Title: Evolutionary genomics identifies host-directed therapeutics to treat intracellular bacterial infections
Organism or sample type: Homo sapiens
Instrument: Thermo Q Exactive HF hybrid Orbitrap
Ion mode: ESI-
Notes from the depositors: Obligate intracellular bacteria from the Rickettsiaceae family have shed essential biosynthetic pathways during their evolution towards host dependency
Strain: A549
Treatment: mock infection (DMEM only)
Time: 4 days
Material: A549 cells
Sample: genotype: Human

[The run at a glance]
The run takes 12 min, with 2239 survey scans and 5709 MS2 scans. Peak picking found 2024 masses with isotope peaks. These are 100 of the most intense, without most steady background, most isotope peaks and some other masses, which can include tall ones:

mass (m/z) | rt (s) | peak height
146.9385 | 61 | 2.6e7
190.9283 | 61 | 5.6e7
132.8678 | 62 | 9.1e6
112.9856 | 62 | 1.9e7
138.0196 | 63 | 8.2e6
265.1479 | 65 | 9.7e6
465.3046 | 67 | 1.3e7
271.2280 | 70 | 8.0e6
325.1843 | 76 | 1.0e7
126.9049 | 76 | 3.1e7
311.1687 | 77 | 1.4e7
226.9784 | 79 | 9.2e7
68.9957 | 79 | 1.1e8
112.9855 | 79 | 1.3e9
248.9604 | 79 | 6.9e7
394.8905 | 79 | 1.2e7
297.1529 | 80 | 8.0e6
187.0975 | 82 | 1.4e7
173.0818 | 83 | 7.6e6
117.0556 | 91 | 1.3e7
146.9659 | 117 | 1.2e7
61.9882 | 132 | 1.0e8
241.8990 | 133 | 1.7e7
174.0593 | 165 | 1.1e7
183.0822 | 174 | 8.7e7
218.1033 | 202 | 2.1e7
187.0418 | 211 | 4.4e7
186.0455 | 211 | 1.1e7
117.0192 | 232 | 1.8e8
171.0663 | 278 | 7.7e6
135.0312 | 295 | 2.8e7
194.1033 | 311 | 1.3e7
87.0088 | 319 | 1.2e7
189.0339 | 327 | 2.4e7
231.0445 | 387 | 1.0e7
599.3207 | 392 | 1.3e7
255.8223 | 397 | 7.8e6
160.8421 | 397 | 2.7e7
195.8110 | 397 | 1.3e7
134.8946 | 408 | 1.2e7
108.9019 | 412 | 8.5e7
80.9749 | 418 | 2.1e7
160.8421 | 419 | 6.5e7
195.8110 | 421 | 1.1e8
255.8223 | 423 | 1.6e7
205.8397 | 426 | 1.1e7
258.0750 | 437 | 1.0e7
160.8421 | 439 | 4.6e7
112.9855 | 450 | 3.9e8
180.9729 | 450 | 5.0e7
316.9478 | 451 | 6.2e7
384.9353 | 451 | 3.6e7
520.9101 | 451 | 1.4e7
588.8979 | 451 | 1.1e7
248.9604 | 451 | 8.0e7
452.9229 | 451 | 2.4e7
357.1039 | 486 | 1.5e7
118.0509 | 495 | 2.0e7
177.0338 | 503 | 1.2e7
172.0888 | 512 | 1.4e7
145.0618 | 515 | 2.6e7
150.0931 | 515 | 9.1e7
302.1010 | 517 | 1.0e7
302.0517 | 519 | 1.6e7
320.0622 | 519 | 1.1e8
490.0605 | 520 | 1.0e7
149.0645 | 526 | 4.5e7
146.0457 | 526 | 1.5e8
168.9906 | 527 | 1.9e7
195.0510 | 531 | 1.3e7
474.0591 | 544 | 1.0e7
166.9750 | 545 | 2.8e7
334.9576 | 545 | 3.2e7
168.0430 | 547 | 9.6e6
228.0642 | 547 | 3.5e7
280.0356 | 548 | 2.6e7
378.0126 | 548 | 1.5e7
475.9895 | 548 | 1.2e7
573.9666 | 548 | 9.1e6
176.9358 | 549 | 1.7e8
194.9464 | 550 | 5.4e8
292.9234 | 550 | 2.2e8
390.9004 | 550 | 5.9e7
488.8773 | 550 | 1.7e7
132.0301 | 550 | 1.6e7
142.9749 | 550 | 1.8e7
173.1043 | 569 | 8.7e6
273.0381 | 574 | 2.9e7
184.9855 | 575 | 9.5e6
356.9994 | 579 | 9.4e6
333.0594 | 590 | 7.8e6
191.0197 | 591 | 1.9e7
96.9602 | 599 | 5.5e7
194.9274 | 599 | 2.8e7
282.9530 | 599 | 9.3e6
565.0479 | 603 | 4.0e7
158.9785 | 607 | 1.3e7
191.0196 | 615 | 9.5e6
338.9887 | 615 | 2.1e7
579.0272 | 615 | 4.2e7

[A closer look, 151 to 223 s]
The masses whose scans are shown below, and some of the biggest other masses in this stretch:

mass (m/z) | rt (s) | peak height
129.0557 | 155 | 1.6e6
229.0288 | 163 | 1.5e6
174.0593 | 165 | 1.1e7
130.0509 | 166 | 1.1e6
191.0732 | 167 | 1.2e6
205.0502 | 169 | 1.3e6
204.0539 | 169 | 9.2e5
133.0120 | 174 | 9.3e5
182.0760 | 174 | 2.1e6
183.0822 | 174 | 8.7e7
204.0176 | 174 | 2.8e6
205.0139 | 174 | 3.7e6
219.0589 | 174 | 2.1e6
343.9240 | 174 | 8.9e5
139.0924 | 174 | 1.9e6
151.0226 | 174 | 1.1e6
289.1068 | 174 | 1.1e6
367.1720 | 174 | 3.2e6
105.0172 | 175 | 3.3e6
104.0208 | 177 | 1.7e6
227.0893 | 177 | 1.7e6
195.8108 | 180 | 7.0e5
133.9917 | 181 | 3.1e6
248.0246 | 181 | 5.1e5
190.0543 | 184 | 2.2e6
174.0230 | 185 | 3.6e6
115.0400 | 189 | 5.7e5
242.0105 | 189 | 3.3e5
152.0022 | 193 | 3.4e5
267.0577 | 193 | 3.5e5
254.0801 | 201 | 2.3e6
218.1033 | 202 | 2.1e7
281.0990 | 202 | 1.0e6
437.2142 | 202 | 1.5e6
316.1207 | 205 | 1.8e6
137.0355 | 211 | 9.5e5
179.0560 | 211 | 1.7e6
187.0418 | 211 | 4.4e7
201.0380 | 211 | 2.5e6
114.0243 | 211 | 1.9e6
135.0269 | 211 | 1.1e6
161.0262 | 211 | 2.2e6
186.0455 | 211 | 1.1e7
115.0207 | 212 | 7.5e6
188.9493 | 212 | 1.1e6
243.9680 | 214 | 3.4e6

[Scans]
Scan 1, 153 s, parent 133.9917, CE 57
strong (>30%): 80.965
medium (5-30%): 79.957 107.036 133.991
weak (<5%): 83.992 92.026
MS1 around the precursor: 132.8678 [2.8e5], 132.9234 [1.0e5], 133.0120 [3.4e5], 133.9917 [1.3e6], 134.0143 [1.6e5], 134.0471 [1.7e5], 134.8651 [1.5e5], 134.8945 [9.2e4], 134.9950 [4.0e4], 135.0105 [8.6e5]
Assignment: The ion is C3H4NO3S-.
Peaks: 80.965 HO3S- loss of C3H3N | 133.991 precursor

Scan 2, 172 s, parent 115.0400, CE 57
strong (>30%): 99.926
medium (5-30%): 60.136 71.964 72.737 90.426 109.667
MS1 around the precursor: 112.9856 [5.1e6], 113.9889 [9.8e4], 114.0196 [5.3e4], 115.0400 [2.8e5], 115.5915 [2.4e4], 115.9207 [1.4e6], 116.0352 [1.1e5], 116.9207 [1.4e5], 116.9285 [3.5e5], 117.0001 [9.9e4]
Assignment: The ion is C5H7O3-. This scan alone may not settle the call. Some main peaks are unassigned, so the spectrum may be mixed.

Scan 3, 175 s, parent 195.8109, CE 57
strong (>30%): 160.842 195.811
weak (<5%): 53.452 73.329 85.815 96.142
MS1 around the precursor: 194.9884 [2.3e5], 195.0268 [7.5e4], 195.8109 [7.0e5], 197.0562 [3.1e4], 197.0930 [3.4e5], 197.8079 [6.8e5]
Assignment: Reads as inorganic or metal-containing ion. This scan alone may not settle the call.

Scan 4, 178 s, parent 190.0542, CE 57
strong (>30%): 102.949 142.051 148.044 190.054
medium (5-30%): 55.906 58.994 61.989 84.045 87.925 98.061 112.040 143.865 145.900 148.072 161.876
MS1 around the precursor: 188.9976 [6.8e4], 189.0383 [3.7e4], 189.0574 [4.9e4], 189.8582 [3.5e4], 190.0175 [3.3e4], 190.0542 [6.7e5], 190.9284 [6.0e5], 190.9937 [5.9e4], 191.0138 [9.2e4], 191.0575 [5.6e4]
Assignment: Best structure, with high confidence: N-acetyl-dl-methionine, CSCCC(NC(C)=O)C(=O)O (C7H13NO3S, [M-H]-).
Candidates for C7H13NO3S [M-H]-, with the chance of each: N-acetyl-dl-methionine, CSCCC(NC(C)=O)C(=O)O (0.98) | something else (0.02)
Peaks: 84.045 C4H6NO- | 98.061 C5H8NO- loss of C2H4O2S | 112.040 C5H6NO2- loss of C2H6OS | 142.051 C6H8NO3- loss of CH4S | 148.044 C5H10NO2S- loss of C2H2O | 190.054 precursor

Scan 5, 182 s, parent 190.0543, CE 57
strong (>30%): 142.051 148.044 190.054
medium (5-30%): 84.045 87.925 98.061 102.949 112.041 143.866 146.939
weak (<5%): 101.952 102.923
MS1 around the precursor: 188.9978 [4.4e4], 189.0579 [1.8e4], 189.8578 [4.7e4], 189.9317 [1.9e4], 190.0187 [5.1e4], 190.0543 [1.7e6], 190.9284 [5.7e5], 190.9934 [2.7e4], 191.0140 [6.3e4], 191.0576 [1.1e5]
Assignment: Neutral formula C7H13NO3S ([M-H]-); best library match N-acetyl-dl-methionine, SMILES CSCCC(NC(C)=O)C(=O)O.
Peaks: 84.045 C4H6NO- | 98.061 C5H8NO- loss of C2H4O2S | 112.041 C5H6NO2- loss of C2H6OS | 142.051 C6H8NO3- loss of CH4S | 148.044 C5H10NO2S- loss of C2H2O | 190.054 precursor

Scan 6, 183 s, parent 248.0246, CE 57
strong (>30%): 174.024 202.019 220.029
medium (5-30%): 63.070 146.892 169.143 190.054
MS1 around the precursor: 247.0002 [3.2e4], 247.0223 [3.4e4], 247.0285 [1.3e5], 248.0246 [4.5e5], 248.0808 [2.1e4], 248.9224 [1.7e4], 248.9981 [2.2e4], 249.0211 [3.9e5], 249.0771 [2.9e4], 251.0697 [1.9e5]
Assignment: Neutral losses: CO to 220.029, CH2O2 to 202.019, C2H2O3 to 174.024.

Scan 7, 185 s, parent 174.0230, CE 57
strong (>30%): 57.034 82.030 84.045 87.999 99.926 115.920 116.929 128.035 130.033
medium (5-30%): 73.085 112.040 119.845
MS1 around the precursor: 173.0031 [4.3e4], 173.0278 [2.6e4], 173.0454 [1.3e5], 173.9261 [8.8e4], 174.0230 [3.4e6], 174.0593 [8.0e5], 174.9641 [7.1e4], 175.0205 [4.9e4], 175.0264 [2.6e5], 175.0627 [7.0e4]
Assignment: The ion is C6H8NO3S-.
Peaks: 57.034 C3H5O- | 82.030 C4H4NO- loss of C2H4O2S | 84.045 C4H6NO- loss of C2H2O2S | 112.040 C5H6NO2- loss of CH2OS | 128.035 C5H6NO3- loss of CH2S | 130.033 C5H8NOS- loss of CO2

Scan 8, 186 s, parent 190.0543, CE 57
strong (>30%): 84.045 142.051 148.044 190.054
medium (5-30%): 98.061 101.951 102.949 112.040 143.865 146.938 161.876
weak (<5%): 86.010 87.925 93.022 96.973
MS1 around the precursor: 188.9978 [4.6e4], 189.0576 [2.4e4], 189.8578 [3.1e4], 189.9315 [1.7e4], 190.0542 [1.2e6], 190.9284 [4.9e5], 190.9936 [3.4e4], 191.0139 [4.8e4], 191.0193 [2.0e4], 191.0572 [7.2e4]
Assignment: [M-H]- of N-acetyl-dl-methionine (C7H13NO3S); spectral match. CSCCC(NC(C)=O)C(=O)O.
Peaks: 84.045 C4H6NO- | 98.061 C5H8NO- loss of C2H4O2S | 112.040 C5H6NO2- loss of C2H6OS | 142.051 C6H8NO3- loss of CH4S | 148.044 C5H10NO2S- loss of C2H2O | 190.054 precursor

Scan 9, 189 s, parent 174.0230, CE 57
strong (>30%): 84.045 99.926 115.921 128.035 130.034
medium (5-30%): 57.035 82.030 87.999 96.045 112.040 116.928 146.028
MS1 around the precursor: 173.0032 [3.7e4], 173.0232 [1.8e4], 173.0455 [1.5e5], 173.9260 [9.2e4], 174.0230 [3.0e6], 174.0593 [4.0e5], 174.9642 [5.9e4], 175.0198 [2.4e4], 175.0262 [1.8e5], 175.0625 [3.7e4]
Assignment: The ion is C6H8NO3S-.
Candidates for C6H9NO3S [M-H]-, with the chance of each: 2-[(2-oxothiolan-3-yl)amino]acetic acid, O=C(O)CNC1CCSC1=O (0.21) | 3-formamidothiolane-3-carboxylic acid, O=CNC1(C(=O)O)CCSC1 (0.05) | 6-methyl-5-oxothiomorpholine-3-carboxylic acid, CC1SCC(C(=O)O)NC1=O (0.05) | something else (0.69)
Peaks: 57.035 C3H5O- | 82.030 C4H4NO- loss of C2H4O2S | 84.045 C4H6NO- loss of C2H2O2S | 96.045 C5H6NO- loss of CH2O2S | 112.040 C5H6NO2- loss of CH2OS | 128.035 C5H6NO3- loss of CH2S | 130.034 C5H8NOS- loss of CO2 | 146.028 C5H8NO2S- loss of CO

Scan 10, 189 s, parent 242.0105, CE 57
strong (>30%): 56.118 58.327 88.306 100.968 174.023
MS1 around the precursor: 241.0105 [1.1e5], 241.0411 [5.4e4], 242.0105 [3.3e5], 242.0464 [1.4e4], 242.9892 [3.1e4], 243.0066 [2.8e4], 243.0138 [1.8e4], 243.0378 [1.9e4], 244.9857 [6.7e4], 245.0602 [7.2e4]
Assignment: Best ion formula, uncertain: C7H9NNaO5S-. Another ion of the same compound would help confirm this.
Peaks: 100.968 CH2NaO2S- | 174.023 C6H8NO3S- loss of CHNaO2

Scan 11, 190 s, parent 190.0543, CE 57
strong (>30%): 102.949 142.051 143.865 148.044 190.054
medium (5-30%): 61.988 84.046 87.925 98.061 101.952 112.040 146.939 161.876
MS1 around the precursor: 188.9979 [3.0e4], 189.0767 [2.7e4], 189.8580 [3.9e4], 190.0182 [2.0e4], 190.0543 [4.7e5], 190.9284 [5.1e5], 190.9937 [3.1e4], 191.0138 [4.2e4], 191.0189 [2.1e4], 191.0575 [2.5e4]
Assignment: The ion is C7H12NO3S-. Class: Carboxylic acids and derivatives.
Peaks: 84.046 C4H6NO- | 98.061 C5H8NO- loss of C2H4O2S | 112.040 C5H6NO2- loss of C2H6OS | 142.051 C6H8NO3- loss of CH4S | 148.044 C5H10NO2S- loss of C2H2O | 190.054 precursor

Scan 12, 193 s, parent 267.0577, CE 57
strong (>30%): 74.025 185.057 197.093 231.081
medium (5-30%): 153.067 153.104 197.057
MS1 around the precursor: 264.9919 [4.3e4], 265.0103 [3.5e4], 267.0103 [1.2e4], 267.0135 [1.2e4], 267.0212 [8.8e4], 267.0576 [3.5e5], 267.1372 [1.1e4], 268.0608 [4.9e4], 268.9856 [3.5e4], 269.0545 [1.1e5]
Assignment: Ion C9H16ClN2O3S-, likely [M+Cl]- of C9H16N2O3S; structure open. Another ion of the same compound would help confirm this.
Peaks: 74.025 C2H4NO2- | 153.067 C7H9N2O2- | 153.104 C8H13N2O- | 197.093 C9H13N2O3- | 231.081 C9H15N2O3S- loss of HCl

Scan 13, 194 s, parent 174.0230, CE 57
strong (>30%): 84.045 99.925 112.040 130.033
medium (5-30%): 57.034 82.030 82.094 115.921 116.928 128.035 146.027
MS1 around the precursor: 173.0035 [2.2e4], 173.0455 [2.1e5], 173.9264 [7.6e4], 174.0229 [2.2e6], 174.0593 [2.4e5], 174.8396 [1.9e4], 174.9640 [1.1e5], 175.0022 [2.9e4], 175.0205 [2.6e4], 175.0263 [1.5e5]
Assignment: The ion is C6H8NO3S-.
Candidates for C6H9NO3S [M-H]-, with the chance of each: 2-[(2-oxothiolan-3-yl)amino]acetic acid, O=C(O)CNC1CCSC1=O (0.21) | 3-formamidothiolane-3-carboxylic acid, O=CNC1(C(=O)O)CCSC1 (0.05) | 6-methyl-5-oxothiomorpholine-3-carboxylic acid, CC1SCC(C(=O)O)NC1=O (0.05) | something else (0.69)
Peaks: 57.034 C3H5O- | 82.030 C4H4NO- loss of C2H4O2S | 84.045 C4H6NO- loss of C2H2O2S | 112.040 C5H6NO2- loss of CH2OS | 128.035 C5H6NO3- loss of CH2S | 130.033 C5H8NOS- loss of CO2 | 146.027 C5H8NO2S- loss of CO

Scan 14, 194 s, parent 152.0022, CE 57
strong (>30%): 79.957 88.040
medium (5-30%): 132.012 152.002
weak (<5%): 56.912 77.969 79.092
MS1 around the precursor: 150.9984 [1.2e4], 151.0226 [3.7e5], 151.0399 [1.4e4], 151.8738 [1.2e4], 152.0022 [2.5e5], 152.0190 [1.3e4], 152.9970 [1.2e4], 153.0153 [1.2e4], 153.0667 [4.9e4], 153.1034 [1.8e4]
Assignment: Ion C3H6NO4S-, likely [M-H]- of C3H7NO4S; structure open.
Candidates for C3H7NO4S [M-H]-, with the chance of each: 2-amino-1-oxopropane-1-sulfonic acid, CC(N)C(=O)S(=O)(=O)O (0.32) | dimethylamino(oxo)methanesulfonic acid, CN(C)C(=O)S(=O)(=O)O (0.13) | 2-(methylamino)-2-oxoethanesulfonic acid, CNC(=O)CS(=O)(=O)O (0.07) | something else (0.48)
Peaks: 88.040 C3H6NO2- loss of O2S | 152.002 precursor

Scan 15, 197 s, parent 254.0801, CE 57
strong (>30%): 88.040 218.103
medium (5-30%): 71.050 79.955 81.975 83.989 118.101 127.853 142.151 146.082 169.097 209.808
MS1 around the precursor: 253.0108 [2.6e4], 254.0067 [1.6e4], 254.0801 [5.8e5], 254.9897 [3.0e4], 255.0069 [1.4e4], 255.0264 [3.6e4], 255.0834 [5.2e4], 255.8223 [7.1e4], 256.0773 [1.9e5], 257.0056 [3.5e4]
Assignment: Best structure, with high confidence: pantothenic acid, CC(C)(CO)C(O)C(=O)NCCC(=O)O (C9H17NO5, [M+Cl]-). Class: Organooxygen compounds.
Candidates for C9H17NO5 [M+Cl]-, with the chance of each: pantothenic acid, CC(C)(CO)C(O)C(=O)NCCC(=O)O (0.94) | something else (0.06)
Peaks: 71.050 C4H7O- (*C(C)(C)CO) | 88.040 C3H6NO2- | 146.082 C6H12NO3- (*NC(=O)C(O)C(C)(C)CO) | 218.103 C9H16NO5- loss of HCl

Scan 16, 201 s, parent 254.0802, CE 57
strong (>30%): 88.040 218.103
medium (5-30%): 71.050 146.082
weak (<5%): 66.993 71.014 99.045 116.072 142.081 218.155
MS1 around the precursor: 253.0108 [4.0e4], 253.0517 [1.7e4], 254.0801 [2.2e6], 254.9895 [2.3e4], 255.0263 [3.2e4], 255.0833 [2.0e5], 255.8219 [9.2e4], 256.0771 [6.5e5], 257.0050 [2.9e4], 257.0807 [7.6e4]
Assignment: Best structure, with high confidence: pantothenic acid, CC(C)(CO)C(O)C(=O)NCCC(=O)O (C9H17NO5, [M+Cl]-).
Candidates for C9H17NO5 [M+Cl]-, with the chance of each: pantothenic acid, CC(C)(CO)C(O)C(=O)NCCC(=O)O (0.97) | something else (0.03)
Peaks: 71.014 C3H3O2- | 71.050 C4H7O- (*C(C)(C)CO) | 88.040 C3H6NO2- | 146.082 C6H12NO3- (*NC(=O)C(O)C(C)(C)CO) | 218.103 C9H16NO5- loss of HCl

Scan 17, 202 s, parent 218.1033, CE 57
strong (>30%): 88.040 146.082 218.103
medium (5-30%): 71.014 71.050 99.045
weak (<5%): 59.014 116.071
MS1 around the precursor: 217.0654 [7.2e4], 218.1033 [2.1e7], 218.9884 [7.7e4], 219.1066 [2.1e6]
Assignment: Appears at about the same time as scan 15, and the two masses fit one molecule, C9H17NO5, as [M+Cl]- there and [M-H]- here. pantothenic acid, C9H17NO5, [M-H]-, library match (level 2). SMILES CC(C)(CO)C(O)C(=O)NCCC(=O)O.
Peaks: 59.014 C2H3O2- acetate or sugar cross-ring ion | 71.014 C3H3O2- | 71.050 C4H7O- (*C(C)(C)CO) | 88.040 C3H6NO2- | 99.045 C5H7O2- | 116.071 C5H10NO2- | 146.082 C6H12NO3- (*NC(=O)C(O)C(C)(C)CO) | 218.103 precursor

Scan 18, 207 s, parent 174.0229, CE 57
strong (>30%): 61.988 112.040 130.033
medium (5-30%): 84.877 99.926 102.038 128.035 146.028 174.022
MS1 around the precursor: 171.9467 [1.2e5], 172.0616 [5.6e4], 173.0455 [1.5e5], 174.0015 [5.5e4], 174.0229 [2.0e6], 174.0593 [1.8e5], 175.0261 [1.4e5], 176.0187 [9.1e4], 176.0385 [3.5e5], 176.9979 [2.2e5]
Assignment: The ion is C6H8NO3S-. Class: Carboxylic acids and derivatives.
Peaks: 102.038 C4H8NS- loss of C2O3 | 112.040 C5H6NO2- loss of CH2OS | 128.035 C5H6NO3- loss of CH2S | 130.033 C5H8NOS- loss of CO2 | 146.028 C5H8NO2S- loss of CO | 174.022 precursor

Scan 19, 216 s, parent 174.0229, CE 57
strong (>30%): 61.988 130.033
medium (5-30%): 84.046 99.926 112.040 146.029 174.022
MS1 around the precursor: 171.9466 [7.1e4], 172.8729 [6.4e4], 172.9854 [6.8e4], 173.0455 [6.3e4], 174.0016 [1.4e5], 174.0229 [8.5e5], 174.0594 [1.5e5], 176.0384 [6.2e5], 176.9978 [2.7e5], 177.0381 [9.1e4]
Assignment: The ion is C6H8NO3S-. This scan alone may not settle the call.
Peaks: 84.046 C4H6NO- loss of C2H2O2S | 112.040 C5H6NO2- loss of CH2OS | 130.033 C5H8NOS- loss of CO2 | 146.029 C5H8NO2S- loss of CO | 174.022 precursor

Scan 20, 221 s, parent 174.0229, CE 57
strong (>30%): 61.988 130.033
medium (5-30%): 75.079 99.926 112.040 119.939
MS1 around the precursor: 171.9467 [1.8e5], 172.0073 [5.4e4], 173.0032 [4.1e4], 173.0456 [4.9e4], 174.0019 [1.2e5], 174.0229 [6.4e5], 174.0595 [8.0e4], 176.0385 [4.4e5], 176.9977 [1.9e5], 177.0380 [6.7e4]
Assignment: The ion is C6H8NO3S-. This scan alone may not settle the call.
Peaks: 112.040 C5H6NO2- loss of CH2OS | 130.033 C5H8NOS- loss of CO2

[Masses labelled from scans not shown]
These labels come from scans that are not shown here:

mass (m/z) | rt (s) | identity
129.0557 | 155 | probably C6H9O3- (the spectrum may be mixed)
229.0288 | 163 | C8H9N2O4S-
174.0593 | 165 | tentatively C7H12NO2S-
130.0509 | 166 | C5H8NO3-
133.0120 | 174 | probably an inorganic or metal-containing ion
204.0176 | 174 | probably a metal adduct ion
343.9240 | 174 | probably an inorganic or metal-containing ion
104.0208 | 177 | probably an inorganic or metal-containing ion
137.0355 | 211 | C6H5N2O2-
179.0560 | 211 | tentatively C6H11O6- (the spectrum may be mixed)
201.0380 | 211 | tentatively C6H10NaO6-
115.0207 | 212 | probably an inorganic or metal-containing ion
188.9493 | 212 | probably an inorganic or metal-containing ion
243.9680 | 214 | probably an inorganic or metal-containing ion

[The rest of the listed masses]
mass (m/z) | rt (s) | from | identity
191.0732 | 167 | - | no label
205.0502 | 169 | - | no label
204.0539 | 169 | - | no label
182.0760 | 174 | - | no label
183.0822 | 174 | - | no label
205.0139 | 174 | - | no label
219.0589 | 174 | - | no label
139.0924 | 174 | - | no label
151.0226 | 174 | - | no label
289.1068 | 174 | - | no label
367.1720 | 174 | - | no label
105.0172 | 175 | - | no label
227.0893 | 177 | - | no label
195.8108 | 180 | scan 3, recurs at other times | probably an inorganic or metal-containing ion (perhaps background, or a peak's tail)
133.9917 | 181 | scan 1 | C3H4NO3S-
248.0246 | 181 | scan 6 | no label
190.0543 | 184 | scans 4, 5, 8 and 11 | N-acetyl-dl-methionine, C7H13NO3S [M-H]-
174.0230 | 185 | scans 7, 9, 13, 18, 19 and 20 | C6H8NO3S-
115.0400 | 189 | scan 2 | probably C5H7O3- (the spectrum may be mixed)
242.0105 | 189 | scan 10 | tentatively C7H9NNaO5S-
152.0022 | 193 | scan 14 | probably C3H7NO4S [M-H]-
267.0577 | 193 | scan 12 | probably C9H16N2O3S [M+Cl]-
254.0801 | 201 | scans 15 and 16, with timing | probably [M+Cl]- of the molecule that gives 218.1033 (putatively pantothenic acid)
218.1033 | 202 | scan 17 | putatively pantothenic acid, C9H17NO5 [M-H]-
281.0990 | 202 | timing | probably [M+NO3]- of the molecule that gives 218.1033 (putatively pantothenic acid)
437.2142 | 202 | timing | probably [2M-H]- of the molecule that gives 218.1033 (putatively pantothenic acid)
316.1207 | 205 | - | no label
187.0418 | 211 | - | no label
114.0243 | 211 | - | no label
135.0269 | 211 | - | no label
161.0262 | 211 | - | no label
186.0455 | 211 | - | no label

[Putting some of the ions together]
- At 202 s, 4 masses probably come from one molecule, putatively pantothenic acid (C9H17NO5): 218.1033 [M-H]-, 254.0801 [M+Cl]-, 281.0990 [M+NO3]- and 437.2142 [2M-H]-.